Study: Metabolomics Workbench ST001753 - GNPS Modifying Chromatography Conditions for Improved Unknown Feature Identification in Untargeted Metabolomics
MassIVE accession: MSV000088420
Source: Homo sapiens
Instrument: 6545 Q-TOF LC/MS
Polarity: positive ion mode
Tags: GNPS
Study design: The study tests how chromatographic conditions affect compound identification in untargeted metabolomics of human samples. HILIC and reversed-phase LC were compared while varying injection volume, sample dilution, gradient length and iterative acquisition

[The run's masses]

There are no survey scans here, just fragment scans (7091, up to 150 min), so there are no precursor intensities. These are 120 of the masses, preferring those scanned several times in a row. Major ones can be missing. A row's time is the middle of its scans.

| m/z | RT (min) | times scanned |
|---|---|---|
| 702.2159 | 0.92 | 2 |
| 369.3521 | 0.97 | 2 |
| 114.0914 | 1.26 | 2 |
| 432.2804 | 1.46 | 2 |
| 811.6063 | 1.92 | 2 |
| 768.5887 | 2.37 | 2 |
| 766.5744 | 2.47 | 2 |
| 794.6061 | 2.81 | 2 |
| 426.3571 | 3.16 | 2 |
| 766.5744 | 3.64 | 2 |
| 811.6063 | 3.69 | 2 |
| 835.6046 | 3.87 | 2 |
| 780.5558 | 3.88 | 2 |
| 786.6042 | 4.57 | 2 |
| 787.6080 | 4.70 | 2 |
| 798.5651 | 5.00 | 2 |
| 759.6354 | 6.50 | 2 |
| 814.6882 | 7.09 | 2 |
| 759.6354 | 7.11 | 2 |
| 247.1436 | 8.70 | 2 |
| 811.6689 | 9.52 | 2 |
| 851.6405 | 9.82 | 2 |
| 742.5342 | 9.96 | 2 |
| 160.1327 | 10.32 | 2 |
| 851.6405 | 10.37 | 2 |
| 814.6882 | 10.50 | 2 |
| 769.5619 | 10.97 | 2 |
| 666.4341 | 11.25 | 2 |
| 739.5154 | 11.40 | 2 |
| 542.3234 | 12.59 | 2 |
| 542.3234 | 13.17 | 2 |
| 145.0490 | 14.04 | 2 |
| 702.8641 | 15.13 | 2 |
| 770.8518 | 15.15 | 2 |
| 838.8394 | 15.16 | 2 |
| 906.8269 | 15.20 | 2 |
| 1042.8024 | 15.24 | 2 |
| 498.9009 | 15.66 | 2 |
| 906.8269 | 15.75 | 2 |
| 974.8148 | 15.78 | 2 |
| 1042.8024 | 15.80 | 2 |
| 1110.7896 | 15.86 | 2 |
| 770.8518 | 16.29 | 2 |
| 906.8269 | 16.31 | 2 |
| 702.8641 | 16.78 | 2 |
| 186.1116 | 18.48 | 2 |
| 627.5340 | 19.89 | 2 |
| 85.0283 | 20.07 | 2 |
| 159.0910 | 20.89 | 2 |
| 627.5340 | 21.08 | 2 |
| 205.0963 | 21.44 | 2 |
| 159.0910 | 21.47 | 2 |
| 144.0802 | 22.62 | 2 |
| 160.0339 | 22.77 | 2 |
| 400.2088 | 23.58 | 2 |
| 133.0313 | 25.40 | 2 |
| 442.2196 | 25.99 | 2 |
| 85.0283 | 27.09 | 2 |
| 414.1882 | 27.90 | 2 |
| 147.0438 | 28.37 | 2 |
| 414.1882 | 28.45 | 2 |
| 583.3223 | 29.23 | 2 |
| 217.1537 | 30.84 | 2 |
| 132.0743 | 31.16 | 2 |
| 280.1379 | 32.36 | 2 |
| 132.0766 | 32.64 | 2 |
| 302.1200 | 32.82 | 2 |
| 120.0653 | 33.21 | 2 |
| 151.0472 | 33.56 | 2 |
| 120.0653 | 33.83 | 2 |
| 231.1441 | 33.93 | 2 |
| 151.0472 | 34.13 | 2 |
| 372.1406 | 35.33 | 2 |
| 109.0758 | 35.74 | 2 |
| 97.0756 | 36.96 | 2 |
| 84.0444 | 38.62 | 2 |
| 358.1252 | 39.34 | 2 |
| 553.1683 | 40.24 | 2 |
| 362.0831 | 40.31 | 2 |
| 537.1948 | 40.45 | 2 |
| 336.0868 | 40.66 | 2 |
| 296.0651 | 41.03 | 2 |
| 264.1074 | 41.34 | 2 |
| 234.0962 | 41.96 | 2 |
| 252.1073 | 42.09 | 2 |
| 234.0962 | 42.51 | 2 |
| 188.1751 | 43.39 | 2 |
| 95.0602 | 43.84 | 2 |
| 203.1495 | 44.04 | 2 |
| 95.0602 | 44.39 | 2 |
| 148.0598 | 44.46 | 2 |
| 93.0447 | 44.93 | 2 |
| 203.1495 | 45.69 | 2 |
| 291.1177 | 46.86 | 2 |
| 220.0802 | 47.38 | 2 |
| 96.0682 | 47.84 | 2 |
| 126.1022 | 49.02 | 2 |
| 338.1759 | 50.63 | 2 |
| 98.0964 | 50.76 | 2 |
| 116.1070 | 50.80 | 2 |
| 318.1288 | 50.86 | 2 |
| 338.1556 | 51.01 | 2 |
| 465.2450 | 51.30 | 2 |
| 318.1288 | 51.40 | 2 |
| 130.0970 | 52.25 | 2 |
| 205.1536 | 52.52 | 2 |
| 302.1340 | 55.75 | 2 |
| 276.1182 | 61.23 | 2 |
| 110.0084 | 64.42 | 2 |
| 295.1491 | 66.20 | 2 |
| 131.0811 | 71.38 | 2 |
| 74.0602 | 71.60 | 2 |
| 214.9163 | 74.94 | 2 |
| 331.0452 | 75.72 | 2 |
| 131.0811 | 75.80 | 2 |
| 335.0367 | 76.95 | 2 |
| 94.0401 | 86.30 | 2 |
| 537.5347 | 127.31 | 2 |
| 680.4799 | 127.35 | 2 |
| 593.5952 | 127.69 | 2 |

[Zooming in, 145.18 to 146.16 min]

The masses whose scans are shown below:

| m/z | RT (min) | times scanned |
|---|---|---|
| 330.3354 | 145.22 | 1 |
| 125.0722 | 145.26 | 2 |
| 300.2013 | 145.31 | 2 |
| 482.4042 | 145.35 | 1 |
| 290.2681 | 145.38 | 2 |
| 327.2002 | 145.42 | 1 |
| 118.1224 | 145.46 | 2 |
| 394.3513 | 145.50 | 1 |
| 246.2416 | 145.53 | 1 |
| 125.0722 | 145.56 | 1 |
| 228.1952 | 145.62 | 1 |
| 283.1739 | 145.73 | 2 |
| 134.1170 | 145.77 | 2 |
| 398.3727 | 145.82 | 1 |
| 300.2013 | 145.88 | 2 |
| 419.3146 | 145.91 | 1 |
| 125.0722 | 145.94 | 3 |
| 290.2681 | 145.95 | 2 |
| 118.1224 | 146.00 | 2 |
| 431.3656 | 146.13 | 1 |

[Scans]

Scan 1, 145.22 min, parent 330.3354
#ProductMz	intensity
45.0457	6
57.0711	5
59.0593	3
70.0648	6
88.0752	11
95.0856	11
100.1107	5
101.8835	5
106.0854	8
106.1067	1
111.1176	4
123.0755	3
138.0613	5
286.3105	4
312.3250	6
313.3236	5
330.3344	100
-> Composition C20H44NO2+; not identified further. Confidence 0.97.
Candidates, with the chance of each: 2-[hexadecyl(2-hydroxyethyl)amino]ethanol, CCCCCCCCCCCCCCCCN(CCO)CCO as [M+H]+: 0.37; eicosanoate, CCCCCCCCCCCCCCCCCCCC(=O)O as [M+NH4]+: 0.04; other: 0.59
Peaks: 57.0711 C4H9+; 70.0648 C4H8N+; 88.0752 C4H10NO+; 95.0856 C7H11+; 106.0854 C4H12NO2+; 111.1176 C8H15+; 286.3105 C18H40NO+ loss of C2H4O; 312.3250 C20H42NO+ loss of H2O; 330.3344 C20H44NO2+ (precursor)

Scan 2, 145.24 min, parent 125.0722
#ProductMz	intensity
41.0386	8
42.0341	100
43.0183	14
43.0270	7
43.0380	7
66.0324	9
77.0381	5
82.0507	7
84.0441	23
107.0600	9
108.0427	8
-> By mass alone: 107.0600 C6H7N2+, 84.0441 C4H6NO+, 77.0381 C6H5+, 43.0183 C2H3O+, 42.0341 C2H4N+, 41.0386 C3H5+.

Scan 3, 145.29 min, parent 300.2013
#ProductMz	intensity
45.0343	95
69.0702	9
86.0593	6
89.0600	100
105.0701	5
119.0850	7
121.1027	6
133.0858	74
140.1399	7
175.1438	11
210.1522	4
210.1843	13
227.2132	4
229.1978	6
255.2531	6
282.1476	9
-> [M+NH4]+ of C12H26O7, probably Hexaethylene glycol, OCCOCCOCCOCCOCCOCCO. Confidence 0.88.
Candidates for C12H26O7 [M+NH4]+, with the chance of each: Hexaethylene glycol, OCCOCCOCCOCCOCCOCCO: 0.88; other: 0.12
Peaks: 45.0343 C2H5O+; 69.0702 C5H9+; 89.0600 C4H9O2+ (piece *CCOCCO); 105.0701 C8H9+; 119.0850 C9H11+; 133.0858 C6H13O3+ (piece *CCOCCOCCO)

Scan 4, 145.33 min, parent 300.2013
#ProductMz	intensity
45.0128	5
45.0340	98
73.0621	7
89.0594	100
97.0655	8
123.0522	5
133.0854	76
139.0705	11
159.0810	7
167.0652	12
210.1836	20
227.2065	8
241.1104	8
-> [M+NH4]+ of C12H26O7, probably Hexaethylene glycol, OCCOCCOCCOCCOCCOCCO. Confidence 0.88.
Candidates for C12H26O7 [M+NH4]+, with the chance of each: Hexaethylene glycol, OCCOCCOCCOCCOCCOCCO: 0.88; other: 0.12
Peaks: 45.0340 C2H5O+; 89.0594 C4H9O2+ (piece *CCOCCO); 97.0655 C6H9O+; 133.0854 C6H13O3+ (piece *CCOCCOCCO); 159.0810 C11H11O+

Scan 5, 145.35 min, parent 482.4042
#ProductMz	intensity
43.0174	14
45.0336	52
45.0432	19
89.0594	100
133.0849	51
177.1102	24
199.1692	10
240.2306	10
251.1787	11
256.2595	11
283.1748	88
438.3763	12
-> Likely formula C25H52O7 ([M+NH4]+, ion C25H56NO7+). Confidence 0.83. Likely class: Organooxygen compounds.
Candidates for C25H52O7 [M+NH4]+, with the chance of each: CCCCCCCCCCCCCOCCOCCOCCOCCOCCOCCO: 0.12; CCCCCCCCCCCC(C)OCCOCCOCCOCCOCCOCCO (in silico): 0.07; other: 0.81
Peaks: 43.0174 C2H3O+; 45.0336 C2H5O+; 199.1692 C12H23O2+; 240.2306 C15H30NO+; 283.1748 C12H27O7+ loss of C13H29N

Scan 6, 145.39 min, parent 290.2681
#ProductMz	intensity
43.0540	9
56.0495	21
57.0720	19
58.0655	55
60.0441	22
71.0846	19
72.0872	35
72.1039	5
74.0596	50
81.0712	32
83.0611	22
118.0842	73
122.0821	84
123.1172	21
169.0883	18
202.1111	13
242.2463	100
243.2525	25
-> By mass alone: 83.0611 C4H7N2+, 74.0596 C3H8NO+, 71.0846 C5H11+, 60.0441 C2H6NO+, 58.0655 C3H8N+, 56.0495 C3H6N+, 43.0540 C3H7+.

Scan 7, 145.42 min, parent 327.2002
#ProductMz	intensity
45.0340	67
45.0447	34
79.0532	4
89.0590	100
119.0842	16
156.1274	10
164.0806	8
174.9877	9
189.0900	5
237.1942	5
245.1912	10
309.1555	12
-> Likely heptaethylene glycol, OCCOCCOCCOCCOCCOCCOCCO or a close isomer (C14H30O8, [M+H]+). Confidence 0.80. Likely class: Organooxygen compounds.
Candidates for C14H30O8 [M+H]+, with the chance of each: heptaethylene glycol, OCCOCCOCCOCCOCCOCCOCCO: 0.45; other: 0.55
Peaks: 45.0340 C2H5O+; 79.0532 C6H7+; 89.0590 C4H9O2+; 119.0842 C9H11+

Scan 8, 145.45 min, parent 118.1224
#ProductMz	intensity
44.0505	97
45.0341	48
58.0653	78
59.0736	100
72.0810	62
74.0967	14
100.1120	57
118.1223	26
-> [M+H]+ of C6H15NO, probably N,N-Diethylethanolamine, CCN(CC)CCO. Confidence 0.80. Likely class: Organonitrogen compounds.
Candidates for C6H15NO [M+H]+, with the chance of each: N,N-Diethylethanolamine, CCN(CC)CCO: 0.80; other: 0.20
Peaks: 44.0505 C2H6N+ loss of C4H10O; 45.0341 C2H5O+ loss of C4H11N; 58.0653 C3H8N+ loss of C3H8O; 72.0810 C4H10N+ loss of C2H6O; 74.0967 C4H12N+ loss of C2H4O; 100.1120 C6H14N+ loss of H2O; 118.1223 C6H16NO+ (precursor)

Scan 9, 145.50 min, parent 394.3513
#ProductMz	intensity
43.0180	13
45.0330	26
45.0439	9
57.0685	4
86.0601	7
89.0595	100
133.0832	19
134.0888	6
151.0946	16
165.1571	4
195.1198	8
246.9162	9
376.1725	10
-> Ion formula probably C21H48NO5+. The call may need more than this one scan. Confidence 0.58.
Peaks: 43.0180 C2H3O+; 45.0330 C2H5O+

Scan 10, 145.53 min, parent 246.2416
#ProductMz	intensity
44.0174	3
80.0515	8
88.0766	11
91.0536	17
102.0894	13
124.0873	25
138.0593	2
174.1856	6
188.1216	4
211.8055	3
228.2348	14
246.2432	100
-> Ion formula probably C14H32NO2+.

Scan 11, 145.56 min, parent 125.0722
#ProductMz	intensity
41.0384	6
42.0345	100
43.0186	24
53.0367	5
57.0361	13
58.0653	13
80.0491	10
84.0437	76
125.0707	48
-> By mass alone: 80.0491 C5H6N+, 58.0653 C3H8N+, 43.0186 C2H3O+, 42.0345 C2H4N+, 41.0384 C3H5+.

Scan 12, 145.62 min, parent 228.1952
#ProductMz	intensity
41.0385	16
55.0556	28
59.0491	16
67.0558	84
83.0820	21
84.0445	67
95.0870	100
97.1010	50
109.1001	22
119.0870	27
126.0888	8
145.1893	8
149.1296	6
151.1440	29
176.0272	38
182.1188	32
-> Composition C13H26NO2+; not identified further. A better scan would help confirm this.

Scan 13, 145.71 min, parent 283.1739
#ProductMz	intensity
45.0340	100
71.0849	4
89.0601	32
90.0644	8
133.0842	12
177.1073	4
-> Ranked ion formulas (unconfirmed): C12H27O7+, score 0.52. The first would be C12H26O7 as [M+H]+. If C12H27O7+: fragments: 89.0601 C4H9O2+, 71.0849 C5H11+, 45.0340 C2H5O+.

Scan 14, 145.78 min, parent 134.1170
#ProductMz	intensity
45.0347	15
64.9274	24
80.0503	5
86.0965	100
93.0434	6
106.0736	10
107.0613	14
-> Ion formula probably C6H16NO2+. The call may need more than this one scan. Confidence 0.84.
Peaks: 45.0347 C2H5O+ loss of C4H11NO; 86.0965 C5H12N+ loss of CH4O2

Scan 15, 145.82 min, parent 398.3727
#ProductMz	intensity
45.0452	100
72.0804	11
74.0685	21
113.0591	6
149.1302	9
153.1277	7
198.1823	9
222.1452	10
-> By mass alone: 72.0804 C4H10N+. Ranked ion formulas (unconfirmed): C23H48N3O2+, score 0.31.

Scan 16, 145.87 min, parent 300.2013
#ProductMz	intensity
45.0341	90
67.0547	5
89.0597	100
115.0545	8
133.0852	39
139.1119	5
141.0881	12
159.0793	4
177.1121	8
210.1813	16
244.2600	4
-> [M+NH4]+ of C12H26O7, probably Hexaethylene glycol, OCCOCCOCCOCCOCCOCCO. Confidence 0.89.
Candidates for C12H26O7 [M+NH4]+, with the chance of each: Hexaethylene glycol, OCCOCCOCCOCCOCCOCCO: 0.89; other: 0.11
Peaks: 45.0341 C2H5O+; 67.0547 C5H7+; 89.0597 C4H9O2+ (piece *CCOCCO); 115.0545 C9H7+; 133.0852 C6H13O3+ (piece *CCOCCOCCO); 139.1119 C9H15O+; 159.0793 C11H11O+

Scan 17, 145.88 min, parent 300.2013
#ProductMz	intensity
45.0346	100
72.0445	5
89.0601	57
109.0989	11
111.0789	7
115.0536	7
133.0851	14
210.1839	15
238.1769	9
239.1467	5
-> [M+NH4]+ of C12H26O7, probably Hexaethylene glycol, OCCOCCOCCOCCOCCOCCO. Confidence 0.88.
Candidates for C12H26O7 [M+NH4]+, with the chance of each: Hexaethylene glycol, OCCOCCOCCOCCOCCOCCO: 0.88; other: 0.12
Peaks: 45.0346 C2H5O+; 89.0601 C4H9O2+ (piece *CCOCCO); 115.0536 C9H7+; 133.0851 C6H13O3+ (piece *CCOCCOCCO)

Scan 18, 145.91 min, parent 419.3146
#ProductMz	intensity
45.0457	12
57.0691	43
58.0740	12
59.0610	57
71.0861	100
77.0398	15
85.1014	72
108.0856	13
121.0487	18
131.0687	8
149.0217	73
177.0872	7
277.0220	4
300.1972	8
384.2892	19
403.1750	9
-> Ion formula probably C26H43O4+. The call may need more than this one scan. Confidence 0.69.
Peaks: 57.0691 C4H9+; 71.0861 C5H11+; 77.0398 C6H5+; 85.1014 C6H13+; 121.0487 C4H9O4+

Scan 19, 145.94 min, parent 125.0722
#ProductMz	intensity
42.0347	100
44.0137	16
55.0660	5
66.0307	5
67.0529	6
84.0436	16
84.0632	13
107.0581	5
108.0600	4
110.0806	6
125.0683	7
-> Likely formula C6H8N2O ([M+H]+, ion C6H9N2O+). Confidence 0.83.
Candidates for C6H8N2O [M+H]+, with the chance of each: 2,4-dimethyl-1H-pyrimidin-6-one, Cc1cc(=O)[nH]c(C)n1: 0.14; 2,5-dimethyl-5H-pyrimidin-4-one, CC1=NC(=O)C(C)C=N1: 0.09; 5-methyl-7,7a-dihydroimidazo[5,1-b][1,3]oxazole, CC1=NCC2OC=CN12: 0.06; 7-methyl-1,4-dihydro-1,4-diazepin-5-one, CC1=CC(=O)NC=CN1: 0.05; other: 0.66
Peaks: 42.0347 C2H4N+ loss of C4H5NO; 44.0137 CH2NO+ loss of C5H7N; 67.0529 C5H7+ loss of CH2N2O; 84.0436 C4H6NO+ loss of C2H3N

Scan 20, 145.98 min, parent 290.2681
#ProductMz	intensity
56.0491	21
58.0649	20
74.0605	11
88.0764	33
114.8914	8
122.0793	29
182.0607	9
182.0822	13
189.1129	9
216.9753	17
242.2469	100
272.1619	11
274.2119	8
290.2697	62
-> Likely formula C16H35NO3 ([M+H]+, ion C16H36NO3+). A better scan would help confirm this. Confidence 0.79.
Peaks: 56.0491 C3H6N+; 58.0649 C3H8N+; 74.0605 C3H8NO+; 88.0764 C4H10NO+; 242.2469 C15H32NO+ loss of CH4O2; 290.2697 C16H36NO3+ (precursor)

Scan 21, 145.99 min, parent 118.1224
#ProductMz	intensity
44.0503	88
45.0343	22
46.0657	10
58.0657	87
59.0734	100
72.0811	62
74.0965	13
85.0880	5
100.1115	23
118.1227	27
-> [M+H]+ of C6H15NO, probably N,N-Diethylethanolamine, CCN(CC)CCO. Confidence 0.80. Likely class: Organonitrogen compounds.
Candidates for C6H15NO [M+H]+, with the chance of each: N,N-Diethylethanolamine, CCN(CC)CCO: 0.80; other: 0.20
Peaks: 44.0503 C2H6N+ loss of C4H10O; 45.0343 C2H5O+ loss of C4H11N; 46.0657 C2H8N+ loss of C4H8O; 58.0657 C3H8N+ loss of C3H8O; 72.0811 C4H10N+ loss of C2H6O; 74.0965 C4H12N+ loss of C2H4O; 100.1115 C6H14N+ loss of H2O; 118.1227 C6H16NO+ (precursor)

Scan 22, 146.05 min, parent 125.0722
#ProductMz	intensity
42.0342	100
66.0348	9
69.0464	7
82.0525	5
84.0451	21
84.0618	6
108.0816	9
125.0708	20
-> Likely formula C6H8N2O ([M+H]+, ion C6H9N2O+). Confidence 0.83.
Candidates for C6H8N2O [M+H]+, with the chance of each: 2,4-dimethyl-1H-pyrimidin-6-one, Cc1cc(=O)[nH]c(C)n1: 0.14; 2,5-dimethyl-5H-pyrimidin-4-one, CC1=NC(=O)C(C)C=N1: 0.09; 5-methyl-7,7a-dihydroimidazo[5,1-b][1,3]oxazole, CC1=NCC2OC=CN12: 0.06; 7-methyl-1,4-dihydro-1,4-diazepin-5-one, CC1=CC(=O)NC=CN1: 0.05; other: 0.66
Peaks: 42.0342 C2H4N+ loss of C4H5NO; 66.0348 C4H4N+ loss of C2H5NO; 84.0451 C4H6NO+ loss of C2H3N; 125.0708 C6H9N2O+ (precursor)

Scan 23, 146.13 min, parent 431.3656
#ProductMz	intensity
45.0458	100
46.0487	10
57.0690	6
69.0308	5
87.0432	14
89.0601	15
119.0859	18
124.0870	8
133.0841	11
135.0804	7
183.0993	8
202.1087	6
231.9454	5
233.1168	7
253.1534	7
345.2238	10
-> By mass alone: 119.0859 C9H11+, 89.0601 C4H9O2+, 87.0432 C4H7O2+, 57.0690 C4H9+.

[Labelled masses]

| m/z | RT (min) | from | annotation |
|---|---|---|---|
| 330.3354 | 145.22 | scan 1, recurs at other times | C20H44NO2+ (perhaps background, or a peak's tail) |
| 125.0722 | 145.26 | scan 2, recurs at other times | not assigned (perhaps background, or a peak's tail) |
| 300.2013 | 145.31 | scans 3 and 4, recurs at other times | likely Hexaethylene glycol, C12H26O7 [M+NH4]+, usually a lab contaminant (perhaps background, or a peak's tail) |
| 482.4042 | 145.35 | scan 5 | probably C25H52O7 [M+NH4]+ |
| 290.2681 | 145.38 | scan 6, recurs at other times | not assigned (perhaps background, or a peak's tail) |
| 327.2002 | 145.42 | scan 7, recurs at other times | likely heptaethylene glycol or an isomer, C14H30O8 [M+H]+, usually a lab contaminant (perhaps background, or a peak's tail) |
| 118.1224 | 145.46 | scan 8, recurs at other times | likely N,N-Diethylethanolamine, C6H15NO [M+H]+, usually a lab contaminant (perhaps background, or a peak's tail) |
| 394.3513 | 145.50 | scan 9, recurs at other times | tentatively C21H48NO5+ (perhaps background, or a peak's tail) |
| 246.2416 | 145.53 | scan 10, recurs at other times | tentatively C14H32NO2+ (perhaps background, or a peak's tail) |
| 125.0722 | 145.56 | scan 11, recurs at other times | not assigned (perhaps background, or a peak's tail) |
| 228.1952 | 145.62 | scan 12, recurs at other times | probably C13H26NO2+ (perhaps background, or a peak's tail) |
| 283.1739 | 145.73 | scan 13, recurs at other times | not assigned (perhaps background, or a peak's tail) |
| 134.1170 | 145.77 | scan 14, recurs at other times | tentatively C6H16NO2+ (perhaps background, or a peak's tail) |
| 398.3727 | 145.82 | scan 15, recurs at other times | not assigned (perhaps background, or a peak's tail) |
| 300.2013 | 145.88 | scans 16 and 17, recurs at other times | likely Hexaethylene glycol, C12H26O7 [M+NH4]+, usually a lab contaminant (perhaps background, or a peak's tail) |
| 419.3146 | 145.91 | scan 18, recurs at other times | tentatively C26H43O4+ (perhaps background, or a peak's tail) |
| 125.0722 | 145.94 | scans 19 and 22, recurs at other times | probably C6H8N2O [M+H]+ (perhaps background, or a peak's tail) |
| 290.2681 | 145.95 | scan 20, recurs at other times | probably C16H35NO3 [M+H]+ (perhaps background, or a peak's tail) |
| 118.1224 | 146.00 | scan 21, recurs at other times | likely N,N-Diethylethanolamine, C6H15NO [M+H]+, usually a lab contaminant (perhaps background, or a peak's tail) |
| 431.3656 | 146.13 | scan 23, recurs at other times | not assigned (perhaps background, or a peak's tail) |